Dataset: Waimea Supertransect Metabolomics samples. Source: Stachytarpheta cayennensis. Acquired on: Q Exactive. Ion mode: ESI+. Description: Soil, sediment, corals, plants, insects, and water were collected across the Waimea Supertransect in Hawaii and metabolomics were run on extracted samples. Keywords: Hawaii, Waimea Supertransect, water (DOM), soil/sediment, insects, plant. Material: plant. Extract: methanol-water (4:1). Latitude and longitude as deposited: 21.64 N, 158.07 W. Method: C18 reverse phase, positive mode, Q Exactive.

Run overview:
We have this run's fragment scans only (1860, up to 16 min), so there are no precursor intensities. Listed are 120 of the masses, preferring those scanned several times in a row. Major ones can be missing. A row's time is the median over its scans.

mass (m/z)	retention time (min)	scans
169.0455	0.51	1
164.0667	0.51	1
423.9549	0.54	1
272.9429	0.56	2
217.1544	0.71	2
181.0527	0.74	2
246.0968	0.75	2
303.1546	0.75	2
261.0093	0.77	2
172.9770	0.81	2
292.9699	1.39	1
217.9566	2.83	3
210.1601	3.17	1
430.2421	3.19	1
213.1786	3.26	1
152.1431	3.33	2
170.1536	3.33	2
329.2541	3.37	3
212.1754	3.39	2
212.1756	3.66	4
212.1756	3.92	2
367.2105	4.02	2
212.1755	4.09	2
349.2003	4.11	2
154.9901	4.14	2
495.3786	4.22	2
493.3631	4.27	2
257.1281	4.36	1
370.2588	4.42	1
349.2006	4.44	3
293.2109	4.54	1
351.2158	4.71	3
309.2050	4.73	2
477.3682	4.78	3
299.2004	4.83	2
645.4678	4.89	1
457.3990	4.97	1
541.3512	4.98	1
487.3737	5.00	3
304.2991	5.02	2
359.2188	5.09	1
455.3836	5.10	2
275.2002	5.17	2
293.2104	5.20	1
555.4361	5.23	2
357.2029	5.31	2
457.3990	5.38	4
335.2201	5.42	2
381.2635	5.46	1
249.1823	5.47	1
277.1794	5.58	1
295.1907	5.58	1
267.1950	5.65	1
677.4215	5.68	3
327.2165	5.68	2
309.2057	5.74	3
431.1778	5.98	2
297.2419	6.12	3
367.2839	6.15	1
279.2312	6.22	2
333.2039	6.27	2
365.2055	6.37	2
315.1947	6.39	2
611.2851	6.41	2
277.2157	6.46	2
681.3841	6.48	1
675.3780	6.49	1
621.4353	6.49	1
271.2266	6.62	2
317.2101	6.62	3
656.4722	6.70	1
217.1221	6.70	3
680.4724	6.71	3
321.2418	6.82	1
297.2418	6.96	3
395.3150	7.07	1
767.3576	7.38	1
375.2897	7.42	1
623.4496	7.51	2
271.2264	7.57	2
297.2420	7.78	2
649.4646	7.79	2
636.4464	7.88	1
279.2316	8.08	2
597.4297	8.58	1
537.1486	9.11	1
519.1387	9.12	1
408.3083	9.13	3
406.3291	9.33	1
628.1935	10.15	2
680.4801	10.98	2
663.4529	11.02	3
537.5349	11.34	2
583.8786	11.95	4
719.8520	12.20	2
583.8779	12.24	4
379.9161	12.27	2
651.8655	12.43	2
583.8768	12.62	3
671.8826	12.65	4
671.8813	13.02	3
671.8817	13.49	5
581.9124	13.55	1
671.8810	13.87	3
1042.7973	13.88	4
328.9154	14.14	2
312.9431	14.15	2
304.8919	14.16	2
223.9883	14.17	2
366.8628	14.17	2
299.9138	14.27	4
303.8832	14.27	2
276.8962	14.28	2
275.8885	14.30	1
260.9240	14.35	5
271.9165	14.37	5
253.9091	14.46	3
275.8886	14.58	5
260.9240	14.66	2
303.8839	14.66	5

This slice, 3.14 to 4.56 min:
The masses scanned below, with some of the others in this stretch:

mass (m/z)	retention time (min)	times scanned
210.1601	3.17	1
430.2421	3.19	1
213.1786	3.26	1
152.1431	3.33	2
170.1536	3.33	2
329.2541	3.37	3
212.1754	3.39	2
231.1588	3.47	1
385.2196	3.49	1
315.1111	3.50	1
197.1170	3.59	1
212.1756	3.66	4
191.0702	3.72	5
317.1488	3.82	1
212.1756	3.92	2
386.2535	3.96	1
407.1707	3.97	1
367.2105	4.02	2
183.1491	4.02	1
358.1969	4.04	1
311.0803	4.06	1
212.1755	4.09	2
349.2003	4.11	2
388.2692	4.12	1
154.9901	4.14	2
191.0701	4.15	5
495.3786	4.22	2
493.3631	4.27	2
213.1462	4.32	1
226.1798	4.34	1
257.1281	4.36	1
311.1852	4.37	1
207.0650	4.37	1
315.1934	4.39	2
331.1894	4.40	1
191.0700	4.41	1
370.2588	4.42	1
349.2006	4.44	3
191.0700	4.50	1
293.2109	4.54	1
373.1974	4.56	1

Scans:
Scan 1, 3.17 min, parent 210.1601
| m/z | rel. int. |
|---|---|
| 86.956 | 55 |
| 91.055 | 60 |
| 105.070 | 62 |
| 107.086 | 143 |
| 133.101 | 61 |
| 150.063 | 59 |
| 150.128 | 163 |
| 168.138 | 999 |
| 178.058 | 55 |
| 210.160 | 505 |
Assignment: C11H20N3O+; most likely C11H19N3O as [M+H]+. No structure assigned. Estimated probability 0.88.
Annotated peaks:
m/z 210.160 C11H20N3O+ precursor
m/z 168.138 C10H18NO+ (CH2N2 lost)
m/z 150.128 C10H16N+ (CH4N2O lost)
m/z 133.101 C10H13+ (CH7N3O lost)
m/z 107.086 C8H11+ (C3H9N3O lost)
m/z 105.070 C8H9+ (C3H11N3O lost)
m/z 91.055 C7H7+ (C4H13N3O lost)

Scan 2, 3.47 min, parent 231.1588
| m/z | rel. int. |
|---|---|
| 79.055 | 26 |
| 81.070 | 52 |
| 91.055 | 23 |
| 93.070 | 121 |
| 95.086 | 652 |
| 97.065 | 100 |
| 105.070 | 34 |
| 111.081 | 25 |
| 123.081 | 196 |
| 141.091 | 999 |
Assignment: C12H23O4+; most likely C12H22O4 as [M+H]+. No structure assigned. Estimated probability 0.98.
Annotated peaks:
m/z 141.091 C8H13O2+ (C4H10O2 lost)
m/z 123.081 C8H11O+
m/z 97.065 C6H9O+ (C6H14O3 lost)
m/z 95.086 C7H11+ (C5H12O4 lost)
m/z 93.070 C7H9+
m/z 81.070 C6H9+ (C6H14O4 lost)

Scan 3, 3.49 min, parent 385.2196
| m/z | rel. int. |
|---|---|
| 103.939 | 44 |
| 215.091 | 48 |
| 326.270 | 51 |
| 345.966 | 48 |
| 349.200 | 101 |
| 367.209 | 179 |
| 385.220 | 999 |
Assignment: Tentative composition C18H34NaO7+. Estimated probability 0.75.
Structure candidates for C18H34O7 [M+Na]+, most likely first:
6-dodecyl-3,4,5,6-tetrahydroxyoxane-2-carboxylic acid, CCCCCCCCCCCCC1(O)OC(C(=O)O)C(O)C(O)C1O 17%
none of these 83%
Annotated peaks:
m/z 385.220 C18H34NaO7+ precursor
m/z 367.209 C18H32NaO6+ (H2O lost)

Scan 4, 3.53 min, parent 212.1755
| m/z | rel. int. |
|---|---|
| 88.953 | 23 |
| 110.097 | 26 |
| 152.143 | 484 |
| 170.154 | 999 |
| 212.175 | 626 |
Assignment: C11H22N3O+; most likely C11H21N3O as [M+H]+. No structure assigned. Estimated probability 0.82.
Annotated peaks:
m/z 212.175 C11H22N3O+ precursor
m/z 170.154 C10H20NO+ (CH2N2 lost)
m/z 152.143 C10H18N+ (CH4N2O lost)

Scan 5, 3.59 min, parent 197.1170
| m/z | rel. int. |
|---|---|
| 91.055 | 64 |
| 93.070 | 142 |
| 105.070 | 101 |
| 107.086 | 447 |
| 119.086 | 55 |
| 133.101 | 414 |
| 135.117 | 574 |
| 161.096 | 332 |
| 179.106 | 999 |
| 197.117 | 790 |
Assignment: Neutral formula C11H16O3 ([M+H]+); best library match Loliolide, SMILES C1C(O)CC(C)(C)C2=CC(=O)OC12C. (Organoheterocyclic compounds > Benzofurans).
Annotated peaks:
m/z 197.117 C11H17O3+ precursor
m/z 179.106 C11H15O2+ (H2O lost)
m/z 161.096 C11H13O+ (2 H2O lost)
m/z 135.117 C10H15+ (CH2O3 lost)
m/z 133.101 C10H13+ (CH2O2 + H2O lost)
m/z 119.086 C9H11+ (C2H6O3 lost)
m/z 107.086 C8H11+ (C3H6O3 lost)
m/z 105.070 C8H9+ (C3H8O3 lost)
m/z 93.070 C7H9+ (C4H8O3 lost)
m/z 91.055 C7H7+ (C4H10O3 lost)

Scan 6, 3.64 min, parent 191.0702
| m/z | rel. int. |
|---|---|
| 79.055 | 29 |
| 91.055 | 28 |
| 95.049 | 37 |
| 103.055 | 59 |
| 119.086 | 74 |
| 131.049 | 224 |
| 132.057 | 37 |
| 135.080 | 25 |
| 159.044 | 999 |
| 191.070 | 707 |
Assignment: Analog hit: Sinapyl alcohol | COc1cc(C=CCO)cc(OC)c1O | [M+H-H2O]+ | delta -2.0157 | -H2. Ion formula C11H11O3+. The link is tentative.
Annotated peaks:
m/z 191.070 C11H11O3+ precursor
m/z 159.044 C10H7O2+ (CH4O lost)
m/z 135.080 C9H11O+ (C2O2 lost)
m/z 131.049 C9H7O+ (C2H4O2 lost)
m/z 119.086 C9H11+ (C2O3 lost)
m/z 103.055 C8H7+ (C3H4O3 lost)
m/z 95.049 C6H7O+ (C5H4O2 lost)
m/z 91.055 C7H7+ (C4H4O3 lost)
m/z 79.055 C6H7+ (C5H4O3 lost)

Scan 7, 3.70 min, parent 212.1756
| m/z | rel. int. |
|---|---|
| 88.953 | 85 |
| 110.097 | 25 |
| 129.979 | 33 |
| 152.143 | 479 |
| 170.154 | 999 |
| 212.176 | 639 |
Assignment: C11H22N3O+; most likely C11H21N3O as [M+H]+. No structure assigned. Estimated probability 0.82.
Annotated peaks:
m/z 212.176 C11H22N3O+ precursor
m/z 170.154 C10H20NO+ (CH2N2 lost)
m/z 152.143 C10H18N+ (CH4N2O lost)

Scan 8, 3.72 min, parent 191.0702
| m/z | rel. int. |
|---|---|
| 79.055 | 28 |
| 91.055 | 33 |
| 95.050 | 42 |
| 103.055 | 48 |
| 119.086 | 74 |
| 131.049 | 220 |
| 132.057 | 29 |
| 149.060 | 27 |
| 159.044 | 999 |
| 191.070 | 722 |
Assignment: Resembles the [M+H-H2O]+ spectrum of Sinapyl alcohol (COc1cc(C=CCO)cc(OC)c1O, m/z 193.0859); the precursor differs by -H2. Ion formula C11H11O3+. Treat the relationship as a lead only.
Annotated peaks:
m/z 191.070 C11H11O3+ precursor
m/z 159.044 C10H7O2+ (CH4O lost)
m/z 149.060 C9H9O2+ (C2H2O lost)
m/z 131.049 C9H7O+ (C2H4O2 lost)
m/z 119.086 C9H11+ (C2O3 lost)
m/z 103.055 C8H7+ (C3H4O3 lost)
m/z 95.050 C6H7O+ (C5H4O2 lost)
m/z 91.055 C7H7+ (C4H4O3 lost)
m/z 79.055 C6H7+ (C5H4O3 lost)

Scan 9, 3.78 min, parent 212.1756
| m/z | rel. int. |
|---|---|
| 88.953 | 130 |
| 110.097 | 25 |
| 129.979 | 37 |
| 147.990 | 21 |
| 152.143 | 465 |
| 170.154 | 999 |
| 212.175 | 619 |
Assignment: C11H22N3O+; most likely C11H21N3O as [M+H]+. No structure assigned. Estimated probability 0.81.
Annotated peaks:
m/z 212.175 C11H22N3O+ precursor
m/z 170.154 C10H20NO+ (CH2N2 lost)
m/z 152.143 C10H18N+ (CH4N2O lost)

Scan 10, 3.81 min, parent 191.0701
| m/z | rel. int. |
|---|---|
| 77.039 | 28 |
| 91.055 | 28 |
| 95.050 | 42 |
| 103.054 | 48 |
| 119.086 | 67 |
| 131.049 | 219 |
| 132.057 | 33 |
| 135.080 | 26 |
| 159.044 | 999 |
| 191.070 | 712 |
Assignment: Ion formula C11H11O3+; adduct and structure open. Estimated probability 1.00.
Annotated peaks:
m/z 191.070 C11H11O3+ precursor
m/z 159.044 C10H7O2+ (CH4O lost)
m/z 131.049 C9H7O+ (C2H4O2 lost)
m/z 119.086 C9H11+ (C2O3 lost)
m/z 103.054 C8H7+ (C3H4O3 lost)
m/z 95.050 C6H7O+ (C5H4O2 lost)

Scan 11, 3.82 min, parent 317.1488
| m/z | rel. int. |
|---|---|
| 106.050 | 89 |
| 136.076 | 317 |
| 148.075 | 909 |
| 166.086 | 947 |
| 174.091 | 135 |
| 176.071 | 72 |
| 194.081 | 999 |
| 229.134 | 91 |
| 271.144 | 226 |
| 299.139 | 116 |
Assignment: C17H21N2O4+; most likely C17H20N2O4 as [M+H]+. No structure assigned. Estimated probability 0.84.
Structure candidates for C17H20N2O4 [M+H]+, most likely first:
Cc1c(C=O)[nH]c(Cc2[nH]c(C=O)c(C)c2CCC(=O)O)c1C (in silico) 13%
Cc1c(C=O)[nH]c(Cc2[nH]c(C=O)c(CCC(=O)O)c2C)c1C (in silico) 3%
none of these 84%
Annotated peaks:
m/z 299.139 C17H19N2O3+ (H2O lost)
m/z 271.144 C16H19N2O2+ (CH2O2 lost)
m/z 229.134 C14H17N2O+ (C3H4O3 lost)
m/z 194.081 C10H12NO3+ (C7H9NO lost)
m/z 176.071 C10H10NO2+ (C7H11NO2 lost)
m/z 174.091 C11H12NO+ (C6H9NO3 lost)
m/z 166.086 C9H12NO2+ (C8H9NO2 lost)
m/z 148.075 C9H10NO+ (C8H11NO3 lost)
m/z 136.076 C8H10NO+ (C9H11NO3 lost)
m/z 106.050 C3H8NO3+

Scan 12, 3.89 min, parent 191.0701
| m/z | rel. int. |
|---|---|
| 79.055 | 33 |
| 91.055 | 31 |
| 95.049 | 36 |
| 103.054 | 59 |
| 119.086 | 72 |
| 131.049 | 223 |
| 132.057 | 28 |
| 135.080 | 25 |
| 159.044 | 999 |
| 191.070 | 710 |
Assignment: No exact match. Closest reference: Sinapyl alcohol, COc1cc(C=CCO)cc(OC)c1O ([M+H-H2O]+ 193.0859), shifted by -2.0157 (-H2). Ion formula C11H11O3+. Treat the relationship as a lead only.
Annotated peaks:
m/z 191.070 C11H11O3+ precursor
m/z 159.044 C10H7O2+ (CH4O lost)
m/z 135.080 C9H11O+ (C2O2 lost)
m/z 131.049 C9H7O+ (C2H4O2 lost)
m/z 119.086 C9H11+ (C2O3 lost)
m/z 103.054 C8H7+ (C3H4O3 lost)
m/z 95.049 C6H7O+ (C5H4O2 lost)
m/z 91.055 C7H7+ (C4H4O3 lost)
m/z 79.055 C6H7+ (C5H4O3 lost)

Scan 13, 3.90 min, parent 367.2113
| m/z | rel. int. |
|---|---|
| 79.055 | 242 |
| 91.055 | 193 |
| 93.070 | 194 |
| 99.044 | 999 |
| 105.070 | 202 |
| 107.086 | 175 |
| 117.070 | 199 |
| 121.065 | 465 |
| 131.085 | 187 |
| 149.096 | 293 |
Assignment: C20H31O6+; most likely C20H30O6 as [M+H]+. No structure assigned. Estimated probability 0.70.
Annotated peaks:
m/z 149.096 C10H13O+
m/z 131.085 C10H11+
m/z 121.065 C8H9O+
m/z 117.070 C9H9+
m/z 107.086 C8H11+
m/z 105.070 C8H9+
m/z 99.044 C5H7O2+
m/z 93.070 C7H9+
m/z 91.055 C7H7+
m/z 79.055 C6H7+

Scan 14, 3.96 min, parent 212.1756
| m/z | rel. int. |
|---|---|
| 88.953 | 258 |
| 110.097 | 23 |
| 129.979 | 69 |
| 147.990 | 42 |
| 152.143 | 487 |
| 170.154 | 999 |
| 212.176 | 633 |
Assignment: C11H22N3O+; most likely C11H21N3O as [M+H]+. No structure assigned. Estimated probability 0.80.
Annotated peaks:
m/z 212.176 C11H22N3O+ precursor
m/z 170.154 C10H20NO+ (CH2N2 lost)
m/z 152.143 C10H18N+ (CH4N2O lost)

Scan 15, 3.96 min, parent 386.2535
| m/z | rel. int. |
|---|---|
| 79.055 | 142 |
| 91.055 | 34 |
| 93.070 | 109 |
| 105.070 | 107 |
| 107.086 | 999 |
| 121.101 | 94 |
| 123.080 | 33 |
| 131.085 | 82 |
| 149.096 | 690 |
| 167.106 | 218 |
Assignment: Ion formula C20H36NO6+; adduct and structure open. This ion alone may not settle the call. Estimated probability 0.97.
Annotated peaks:
m/z 167.106 C10H15O2+
m/z 149.096 C10H13O+
m/z 131.085 C10H11+
m/z 121.101 C9H13+
m/z 107.086 C8H11+
m/z 105.070 C8H9+
m/z 93.070 C7H9+
m/z 79.055 C6H7+

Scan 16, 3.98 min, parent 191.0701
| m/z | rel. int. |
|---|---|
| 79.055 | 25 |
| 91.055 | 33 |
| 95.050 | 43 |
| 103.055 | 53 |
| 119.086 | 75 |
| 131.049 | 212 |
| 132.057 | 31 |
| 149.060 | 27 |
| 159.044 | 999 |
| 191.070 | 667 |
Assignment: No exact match. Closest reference: Sinapyl alcohol, COc1cc(C=CCO)cc(OC)c1O ([M+H-H2O]+ 193.0859), shifted by -2.0157 (-H2). Ion formula C11H11O3+. The scaffold is a hypothesis.
Annotated peaks:
m/z 191.070 C11H11O3+ precursor
m/z 159.044 C10H7O2+ (CH4O lost)
m/z 149.060 C9H9O2+ (C2H2O lost)
m/z 131.049 C9H7O+ (C2H4O2 lost)
m/z 119.086 C9H11+ (C2O3 lost)
m/z 103.055 C8H7+ (C3H4O3 lost)
m/z 95.050 C6H7O+ (C5H4O2 lost)
m/z 91.055 C7H7+ (C4H4O3 lost)
m/z 79.055 C6H7+ (C5H4O3 lost)

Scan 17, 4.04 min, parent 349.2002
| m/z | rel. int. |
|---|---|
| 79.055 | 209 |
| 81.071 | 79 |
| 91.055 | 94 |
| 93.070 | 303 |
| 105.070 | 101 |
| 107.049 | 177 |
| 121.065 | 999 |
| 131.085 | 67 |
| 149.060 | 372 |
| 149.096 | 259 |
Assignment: Ion formula C20H29O5+; adduct and structure open. Estimated probability 1.00.
Annotated peaks:
m/z 149.096 C10H13O+
m/z 149.060 C9H9O2+
m/z 131.085 C10H11+
m/z 121.065 C8H9O+
m/z 107.049 C7H7O+
m/z 105.070 C8H9+
m/z 93.070 C7H9+
m/z 91.055 C7H7+
m/z 81.071 C6H9+
m/z 79.055 C6H7+

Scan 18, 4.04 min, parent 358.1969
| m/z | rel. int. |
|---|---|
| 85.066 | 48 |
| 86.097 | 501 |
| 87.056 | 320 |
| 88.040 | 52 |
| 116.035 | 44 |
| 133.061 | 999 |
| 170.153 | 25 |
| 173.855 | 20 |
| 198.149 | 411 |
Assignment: C16H28N3O6+; most likely C16H27N3O6 as [M+H]+. No structure assigned. Estimated probability 0.95. Likely class: Carboxylic acids and derivatives.
Annotated peaks:
m/z 198.149 C11H20NO2+ (C5H8N2O4 lost)
m/z 133.061 C4H9N2O3+
m/z 116.035 C4H6NO3+
m/z 88.040 C3H6NO2+
m/z 87.056 C3H7N2O+
m/z 86.097 C5H12N+
m/z 85.066 C5H9O+

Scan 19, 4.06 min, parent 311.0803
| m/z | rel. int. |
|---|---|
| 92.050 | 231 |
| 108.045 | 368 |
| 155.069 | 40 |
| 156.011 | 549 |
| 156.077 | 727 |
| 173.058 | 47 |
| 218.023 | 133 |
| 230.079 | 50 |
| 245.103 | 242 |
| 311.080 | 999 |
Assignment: Putatively Sulfadimethoxine (C12H14N4O4S, [M+H]+): COc1cc(NS(=O)(=O)c2ccc(N)cc2)nc(OC)n1 Alternative with the same formula: Sulfadoxine (COc1ncnc(NS(=O)(=O)c2ccc(N)cc2)c1OC). Class: Benzenoids > Benzene and substituted derivatives.
Annotated peaks:
m/z 311.080 C12H15N4O4S+ precursor
m/z 245.103 C12H13N4O2+ (H2O2S lost)
m/z 218.023 C6H8N3O4S+ (C6H7N lost)
m/z 156.077 C6H10N3O2+ (C6H5NO2S lost)
m/z 156.011 C6H6NO2S+ (C6H9N3O2 lost)
m/z 108.045 C6H6NO+
m/z 92.050 C6H6N+

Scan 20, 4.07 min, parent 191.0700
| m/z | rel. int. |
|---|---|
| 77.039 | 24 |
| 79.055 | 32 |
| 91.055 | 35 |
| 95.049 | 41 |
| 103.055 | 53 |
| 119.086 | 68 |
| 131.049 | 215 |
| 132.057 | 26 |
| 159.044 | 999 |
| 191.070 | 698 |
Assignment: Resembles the [M+H-H2O]+ spectrum of Sinapyl alcohol (COc1cc(C=CCO)cc(OC)c1O, m/z 193.0859); the precursor differs by -H2. Ion formula C11H11O3+. The scaffold is a hypothesis.
Annotated peaks:
m/z 191.070 C11H11O3+ precursor
m/z 159.044 C10H7O2+ (CH4O lost)
m/z 131.049 C9H7O+ (C2H4O2 lost)
m/z 119.086 C9H11+ (C2O3 lost)
m/z 103.055 C8H7+ (C3H4O3 lost)
m/z 95.049 C6H7O+ (C5H4O2 lost)
m/z 91.055 C7H7+ (C4H4O3 lost)
m/z 79.055 C6H7+ (C5H4O3 lost)
m/z 77.039 C6H5+ (C5H6O3 lost)

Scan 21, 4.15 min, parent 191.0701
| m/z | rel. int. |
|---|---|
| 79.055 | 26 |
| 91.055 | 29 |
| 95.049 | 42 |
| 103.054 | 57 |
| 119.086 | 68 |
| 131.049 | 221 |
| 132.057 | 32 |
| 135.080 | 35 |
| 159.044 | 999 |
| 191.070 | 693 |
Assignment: Level 3: related to the [M+H-H2O]+ ion of Sinapyl alcohol, COc1cc(C=CCO)cc(OC)c1O, with -H2 (-2.0157 Da). Ion formula C11H11O3+. Treat the relationship as a lead only.
Annotated peaks:
m/z 191.070 C11H11O3+ precursor
m/z 159.044 C10H7O2+ (CH4O lost)
m/z 135.080 C9H11O+ (C2O2 lost)
m/z 131.049 C9H7O+ (C2H4O2 lost)
m/z 119.086 C9H11+ (C2O3 lost)
m/z 103.054 C8H7+ (C3H4O3 lost)
m/z 95.049 C6H7O+ (C5H4O2 lost)
m/z 91.055 C7H7+ (C4H4O3 lost)
m/z 79.055 C6H7+ (C5H4O3 lost)

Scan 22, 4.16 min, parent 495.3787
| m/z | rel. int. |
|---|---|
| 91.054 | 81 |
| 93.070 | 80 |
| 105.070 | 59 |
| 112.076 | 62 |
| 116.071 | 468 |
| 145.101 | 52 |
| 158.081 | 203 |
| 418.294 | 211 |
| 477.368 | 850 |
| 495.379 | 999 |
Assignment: Tentative composition C28H51N2O5+. Estimated probability 0.62.
Annotated peaks:
m/z 495.379 C28H51N2O5+ precursor
m/z 477.368 C28H49N2O4+ (H2O lost)
m/z 418.294 C25H40NO4+
m/z 158.081 C7H12NO3+
m/z 145.101 C11H13+
m/z 116.071 C5H10NO2+
m/z 112.076 C6H10NO+
m/z 105.070 C8H9+
m/z 93.070 C7H9+
m/z 91.054 C7H7+

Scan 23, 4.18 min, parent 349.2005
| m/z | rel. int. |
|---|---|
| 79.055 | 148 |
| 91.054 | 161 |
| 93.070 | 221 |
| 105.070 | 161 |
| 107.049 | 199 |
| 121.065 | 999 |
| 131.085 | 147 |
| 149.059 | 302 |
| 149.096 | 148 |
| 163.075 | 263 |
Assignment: Ion formula C20H29O5+; adduct and structure open. Estimated probability 1.00.
Annotated peaks:
m/z 163.075 C10H11O2+ (C10H18O3 lost)
m/z 149.096 C10H13O+
m/z 149.059 C9H9O2+
m/z 131.085 C10H11+
m/z 121.065 C8H9O+
m/z 107.049 C7H7O+
m/z 105.070 C8H9+
m/z 93.070 C7H9+
m/z 91.054 C7H7+
m/z 79.055 C6H7+

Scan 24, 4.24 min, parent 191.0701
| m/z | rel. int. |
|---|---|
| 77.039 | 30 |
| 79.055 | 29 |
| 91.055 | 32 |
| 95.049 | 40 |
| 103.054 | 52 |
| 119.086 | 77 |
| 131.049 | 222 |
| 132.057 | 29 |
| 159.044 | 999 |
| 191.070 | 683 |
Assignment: Ion formula C11H11O3+; adduct and structure open. Estimated probability 1.00.
Annotated peaks:
m/z 191.070 C11H11O3+ precursor
m/z 159.044 C10H7O2+ (CH4O lost)
m/z 131.049 C9H7O+ (C2H4O2 lost)
m/z 119.086 C9H11+ (C2O3 lost)
m/z 103.054 C8H7+ (C3H4O3 lost)
m/z 95.049 C6H7O+ (C5H4O2 lost)

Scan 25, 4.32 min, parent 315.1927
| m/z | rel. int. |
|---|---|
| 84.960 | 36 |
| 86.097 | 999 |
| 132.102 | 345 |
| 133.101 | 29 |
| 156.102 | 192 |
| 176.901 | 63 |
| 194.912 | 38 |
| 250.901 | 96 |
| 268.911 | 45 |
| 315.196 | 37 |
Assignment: C15H27N2O5+; most likely C15H26N2O5 as [M+H]+. No structure assigned. Estimated probability 0.94. Likely class: Carboxylic acids and derivatives.
Annotated peaks:
m/z 156.102 C8H14NO2+ (C7H13NO3 lost)
m/z 132.102 C6H14NO2+ (C9H13NO3 lost)
m/z 86.097 C5H12N+

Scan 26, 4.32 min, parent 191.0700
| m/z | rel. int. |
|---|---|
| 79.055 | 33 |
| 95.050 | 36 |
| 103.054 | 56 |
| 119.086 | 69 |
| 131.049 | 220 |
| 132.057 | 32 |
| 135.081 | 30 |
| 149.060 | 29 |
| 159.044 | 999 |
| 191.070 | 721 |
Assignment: Level 3: related to the [M+H-H2O]+ ion of Sinapyl alcohol, COc1cc(C=CCO)cc(OC)c1O, with -H2 (-2.0157 Da). That gives C11H11O3+. The link is tentative.
Annotated peaks:
m/z 191.070 C11H11O3+ precursor
m/z 159.044 C10H7O2+ (CH4O lost)
m/z 149.060 C9H9O2+ (C2H2O lost)
m/z 135.081 C9H11O+ (C2O2 lost)
m/z 131.049 C9H7O+ (C2H4O2 lost)
m/z 119.086 C9H11+ (C2O3 lost)
m/z 103.054 C8H7+ (C3H4O3 lost)
m/z 95.050 C6H7O+ (C5H4O2 lost)
m/z 79.055 C6H7+ (C5H4O3 lost)

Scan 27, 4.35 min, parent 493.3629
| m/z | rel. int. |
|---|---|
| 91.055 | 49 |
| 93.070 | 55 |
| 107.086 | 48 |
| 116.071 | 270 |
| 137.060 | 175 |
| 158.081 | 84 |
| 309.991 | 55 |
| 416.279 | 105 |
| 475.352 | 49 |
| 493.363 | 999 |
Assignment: Ion formula C28H49N2O5+; adduct and structure open. Estimated probability 0.97.
Annotated peaks:
m/z 493.363 C28H49N2O5+ precursor
m/z 475.352 C28H47N2O4+ (H2O lost)
m/z 416.279 C25H38NO4+
m/z 158.081 C7H12NO3+
m/z 137.060 C8H9O2+
m/z 116.071 C5H10NO2+
m/z 107.086 C8H11+
m/z 93.070 C7H9+
m/z 91.055 C7H7+

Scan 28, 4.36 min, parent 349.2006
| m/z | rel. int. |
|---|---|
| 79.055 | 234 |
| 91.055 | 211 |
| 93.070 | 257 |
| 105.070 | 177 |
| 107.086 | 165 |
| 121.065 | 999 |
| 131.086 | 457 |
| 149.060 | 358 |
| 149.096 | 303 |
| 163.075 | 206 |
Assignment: C20H29O5+; most likely C20H28O5 as [M+H]+. No structure assigned. Estimated probability 0.73.
Annotated peaks:
m/z 163.075 C10H11O2+ (C10H18O3 lost)
m/z 149.096 C10H13O+
m/z 149.060 C9H9O2+
m/z 131.086 C10H11+
m/z 121.065 C8H9O+
m/z 107.086 C8H11+
m/z 105.070 C8H9+
m/z 93.070 C7H9+
m/z 91.055 C7H7+
m/z 79.055 C6H7+

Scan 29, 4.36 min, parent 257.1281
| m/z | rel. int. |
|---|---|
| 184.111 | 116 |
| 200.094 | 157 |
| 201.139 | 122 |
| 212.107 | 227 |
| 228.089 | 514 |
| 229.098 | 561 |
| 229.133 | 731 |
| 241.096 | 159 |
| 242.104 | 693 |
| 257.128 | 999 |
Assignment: Ion formula C15H17N2O2+; adduct and structure open. Estimated probability 1.00.
Annotated peaks:
m/z 257.128 C15H17N2O2+ precursor
m/z 242.104 C14H14N2O2+•
m/z 229.133 C14H17N2O+ (CO lost)
m/z 229.098 C13H13N2O2+ (C2H4 lost)
m/z 228.089 C13H12N2O2+•
m/z 212.107 C14H14NO+ (CH3NO lost)
m/z 201.139 C13H17N2+ (C2O2 lost)
m/z 200.094 C12H12N2O+•
m/z 184.111 C13H14N+ (C2H3NO2 lost)

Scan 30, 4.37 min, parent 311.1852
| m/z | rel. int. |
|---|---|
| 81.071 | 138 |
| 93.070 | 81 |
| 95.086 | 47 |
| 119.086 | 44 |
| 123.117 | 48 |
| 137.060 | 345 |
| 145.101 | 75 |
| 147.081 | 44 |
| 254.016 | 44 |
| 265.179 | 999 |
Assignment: Tentative composition C17H27O5+. Estimated probability 0.76.
Annotated peaks:
m/z 265.179 C16H25O3+ (CH2O2 lost)
m/z 147.081 C10H11O+ (C7H16O4 lost)
m/z 145.101 C11H13+ (C6H14O5 lost)
m/z 137.060 C8H9O2+ (C9H18O3 lost)
m/z 123.117 C9H15+ (C8H12O5 lost)
m/z 119.086 C9H11+ (C8H16O5 lost)
m/z 95.086 C7H11+
m/z 93.070 C7H9+
m/z 81.071 C6H9+

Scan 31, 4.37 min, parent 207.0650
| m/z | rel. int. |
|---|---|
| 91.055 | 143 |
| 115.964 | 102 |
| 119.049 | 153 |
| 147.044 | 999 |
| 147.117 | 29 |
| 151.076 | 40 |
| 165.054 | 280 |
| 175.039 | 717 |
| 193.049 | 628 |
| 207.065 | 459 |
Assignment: Ion formula C11H11O4+; adduct and structure open. Estimated probability 1.00.
Annotated peaks:
m/z 207.065 C11H11O4+ precursor
m/z 193.049 C10H9O4+ (CH2 lost)
m/z 175.039 C10H7O3+ (CH4O lost)
m/z 165.054 C9H9O3+ (C2H2O lost)
m/z 147.044 C9H7O2+ (C2H4O2 lost)
m/z 119.049 C8H7O+ (C3H4O3 lost)
m/z 91.055 C7H7+ (C4H4O4 lost)

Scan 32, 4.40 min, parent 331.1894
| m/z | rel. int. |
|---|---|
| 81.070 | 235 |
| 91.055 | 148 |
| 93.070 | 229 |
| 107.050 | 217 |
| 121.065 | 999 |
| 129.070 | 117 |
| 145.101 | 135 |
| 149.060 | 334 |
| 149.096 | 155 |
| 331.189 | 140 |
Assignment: Comes out with scan 28, and the two masses fit one molecule, C20H28O5, as [M+H]+ there and [M+H-H2O]+ here. The ion is then C20H27O4+.
Annotated peaks:
m/z 331.189 C20H27O4+ precursor
m/z 149.096 C10H13O+ (C10H14O3 lost)
m/z 149.060 C9H9O2+ (C11H18O2 lost)
m/z 145.101 C11H13+ (C9H14O4 lost)
m/z 129.070 C10H9+
m/z 121.065 C8H9O+
m/z 107.050 C7H7O+
m/z 93.070 C7H9+
m/z 91.055 C7H7+
m/z 81.070 C6H9+

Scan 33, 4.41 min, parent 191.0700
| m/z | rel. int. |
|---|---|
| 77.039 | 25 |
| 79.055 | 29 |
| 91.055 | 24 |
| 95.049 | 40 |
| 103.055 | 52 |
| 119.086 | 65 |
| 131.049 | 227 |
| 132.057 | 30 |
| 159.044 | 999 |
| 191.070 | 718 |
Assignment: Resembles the [M+H-H2O]+ spectrum of Sinapyl alcohol (COc1cc(C=CCO)cc(OC)c1O, m/z 193.0859); the precursor differs by -H2. That gives C11H11O3+. The formula is firmer than the structure.
Annotated peaks:
m/z 191.070 C11H11O3+ precursor
m/z 159.044 C10H7O2+ (CH4O lost)
m/z 131.049 C9H7O+ (C2H4O2 lost)
m/z 119.086 C9H11+ (C2O3 lost)
m/z 103.055 C8H7+ (C3H4O3 lost)
m/z 95.049 C6H7O+ (C5H4O2 lost)
m/z 91.055 C7H7+ (C4H4O3 lost)
m/z 79.055 C6H7+ (C5H4O3 lost)
m/z 77.039 C6H5+ (C5H6O3 lost)

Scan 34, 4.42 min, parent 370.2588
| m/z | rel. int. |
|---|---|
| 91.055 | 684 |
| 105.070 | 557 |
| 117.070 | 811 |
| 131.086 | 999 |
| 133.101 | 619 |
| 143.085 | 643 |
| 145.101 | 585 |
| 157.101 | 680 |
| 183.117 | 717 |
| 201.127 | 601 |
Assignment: Ion formula C20H36NO5+; adduct and structure open. Estimated probability 1.00.
Annotated peaks:
m/z 201.127 C14H17O+
m/z 183.117 C14H15+
m/z 157.101 C12H13+
m/z 145.101 C11H13+
m/z 143.085 C11H11+
m/z 133.101 C10H13+
m/z 131.086 C10H11+
m/z 117.070 C9H9+
m/z 105.070 C8H9+
m/z 91.055 C7H7+

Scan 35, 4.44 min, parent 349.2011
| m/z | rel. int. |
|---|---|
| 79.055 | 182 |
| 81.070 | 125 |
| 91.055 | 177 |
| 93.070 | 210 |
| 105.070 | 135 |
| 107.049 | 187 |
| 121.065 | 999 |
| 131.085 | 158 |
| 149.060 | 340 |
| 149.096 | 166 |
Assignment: Level 3: related to the [M+H]+ ion of 7-hydroxy-1,4a-dimethyl-9-oxo-7-propan-2-yl-2,3,4,4b,5,6,10,10a-octahydrophenanthrene-1-carboxylic acid, CC(C)C1(O)C=C2C(=O)CC3C(C)(C(=O)O)CCCC3(C)C2CC1, with +O -H2 (+13.9793 Da). Formula C20H28O5, [M+H]+. The formula is firmer than the structure.
Annotated peaks:
m/z 149.096 C10H13O+
m/z 149.060 C9H9O2+
m/z 131.085 C10H11+
m/z 121.065 C8H9O+
m/z 107.049 C7H7O+
m/z 105.070 C8H9+
m/z 93.070 C7H9+
m/z 91.055 C7H7+
m/z 81.070 C6H9+
m/z 79.055 C6H7+

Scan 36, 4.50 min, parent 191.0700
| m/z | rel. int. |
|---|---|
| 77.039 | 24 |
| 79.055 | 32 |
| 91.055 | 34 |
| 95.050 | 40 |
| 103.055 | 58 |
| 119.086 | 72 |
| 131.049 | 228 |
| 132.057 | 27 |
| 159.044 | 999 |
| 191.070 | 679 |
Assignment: Level 3: related to the [M+H-H2O]+ ion of Sinapyl alcohol, COc1cc(C=CCO)cc(OC)c1O, with -H2 (-2.0157 Da). That gives C11H11O3+. The formula is firmer than the structure.
Annotated peaks:
m/z 191.070 C11H11O3+ precursor
m/z 159.044 C10H7O2+ (CH4O lost)
m/z 131.049 C9H7O+ (C2H4O2 lost)
m/z 119.086 C9H11+ (C2O3 lost)
m/z 103.055 C8H7+ (C3H4O3 lost)
m/z 95.050 C6H7O+ (C5H4O2 lost)
m/z 91.055 C7H7+ (C4H4O3 lost)
m/z 79.055 C6H7+ (C5H4O3 lost)
m/z 77.039 C6H5+ (C5H6O3 lost)

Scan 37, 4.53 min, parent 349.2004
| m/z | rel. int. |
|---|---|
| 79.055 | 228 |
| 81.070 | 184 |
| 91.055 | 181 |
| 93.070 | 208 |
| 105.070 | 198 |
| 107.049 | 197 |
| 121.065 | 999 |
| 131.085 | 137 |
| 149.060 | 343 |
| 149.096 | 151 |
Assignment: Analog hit: 7-hydroxy-1,4a-dimethyl-9-oxo-7-propan-2-yl-2,3,4,4b,5,6,10,10a-octahydrophenanthrene-1-carboxylic acid | CC(C)C1(O)C=C2C(=O)CC3C(C)(C(=O)O)CCCC3(C)C2CC1 | [M+H]+ | delta +13.9793 | +O -H2. Likely C20H28O5, observed as [M+H]+. Treat the relationship as a lead only.
Annotated peaks:
m/z 149.096 C10H13O+
m/z 149.060 C9H9O2+
m/z 131.085 C10H11+
m/z 121.065 C8H9O+
m/z 107.049 C7H7O+
m/z 105.070 C8H9+
m/z 93.070 C7H9+
m/z 91.055 C7H7+
m/z 81.070 C6H9+
m/z 79.055 C6H7+

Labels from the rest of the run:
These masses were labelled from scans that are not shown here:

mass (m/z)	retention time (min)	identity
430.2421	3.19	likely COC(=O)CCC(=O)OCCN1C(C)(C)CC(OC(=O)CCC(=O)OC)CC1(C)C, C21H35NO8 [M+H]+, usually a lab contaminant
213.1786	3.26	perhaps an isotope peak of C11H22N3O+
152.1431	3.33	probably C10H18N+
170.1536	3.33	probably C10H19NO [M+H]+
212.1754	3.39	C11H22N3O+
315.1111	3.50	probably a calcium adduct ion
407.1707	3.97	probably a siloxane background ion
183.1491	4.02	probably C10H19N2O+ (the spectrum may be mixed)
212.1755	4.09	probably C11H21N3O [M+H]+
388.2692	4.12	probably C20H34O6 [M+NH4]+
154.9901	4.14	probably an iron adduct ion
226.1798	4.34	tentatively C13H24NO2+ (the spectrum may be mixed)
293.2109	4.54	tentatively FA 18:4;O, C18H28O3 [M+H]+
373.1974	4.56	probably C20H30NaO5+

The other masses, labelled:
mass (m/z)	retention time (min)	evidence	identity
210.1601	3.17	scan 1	probably C11H19N3O [M+H]+
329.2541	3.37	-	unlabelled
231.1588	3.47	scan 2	probably C12H22O4 [M+H]+
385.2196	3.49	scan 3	tentatively C18H34NaO7+
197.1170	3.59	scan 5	putatively Loliolide, C11H16O3 [M+H]+
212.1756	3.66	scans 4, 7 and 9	probably C11H21N3O [M+H]+
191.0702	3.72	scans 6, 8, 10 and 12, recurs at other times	C11H11O3+ (perhaps background, or a peak's tail)
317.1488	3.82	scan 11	probably C17H20N2O4 [M+H]+
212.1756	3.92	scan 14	probably C11H21N3O [M+H]+
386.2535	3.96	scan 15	probably C20H36NO6+
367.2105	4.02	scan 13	probably C20H30O6 [M+H]+
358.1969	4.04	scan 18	probably C16H27N3O6 [M+H]+
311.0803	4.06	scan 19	putatively Sulfadimethoxine or an isomer, C12H14N4O4S [M+H]+, often an added standard
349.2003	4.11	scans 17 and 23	C20H29O5+
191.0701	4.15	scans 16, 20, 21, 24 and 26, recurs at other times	C11H11O3+ (perhaps background, or a peak's tail)
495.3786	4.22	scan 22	tentatively C28H51N2O5+
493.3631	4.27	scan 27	C28H49N2O5+
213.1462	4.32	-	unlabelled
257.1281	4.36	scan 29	C15H17N2O2+
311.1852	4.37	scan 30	tentatively C17H27O5+
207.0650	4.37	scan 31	C11H11O4+
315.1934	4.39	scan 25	probably C15H26N2O5 [M+H]+
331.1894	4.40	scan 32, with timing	probably [M+H-H2O]+ of the molecule that gives 349.2006 (C20H28O5)
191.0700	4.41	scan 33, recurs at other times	C11H11O3+ (perhaps background, or a peak's tail)
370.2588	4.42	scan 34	C20H36NO5+
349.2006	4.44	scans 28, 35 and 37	probably C20H28O5 [M+H]+
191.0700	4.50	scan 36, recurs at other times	C11H11O3+ (perhaps background, or a peak's tail)

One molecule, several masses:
- At 4.44 min, 2 masses probably come from one molecule, C20H28O5: 349.2006 [M+H]+ and 331.1894 [M+H-H2O]+.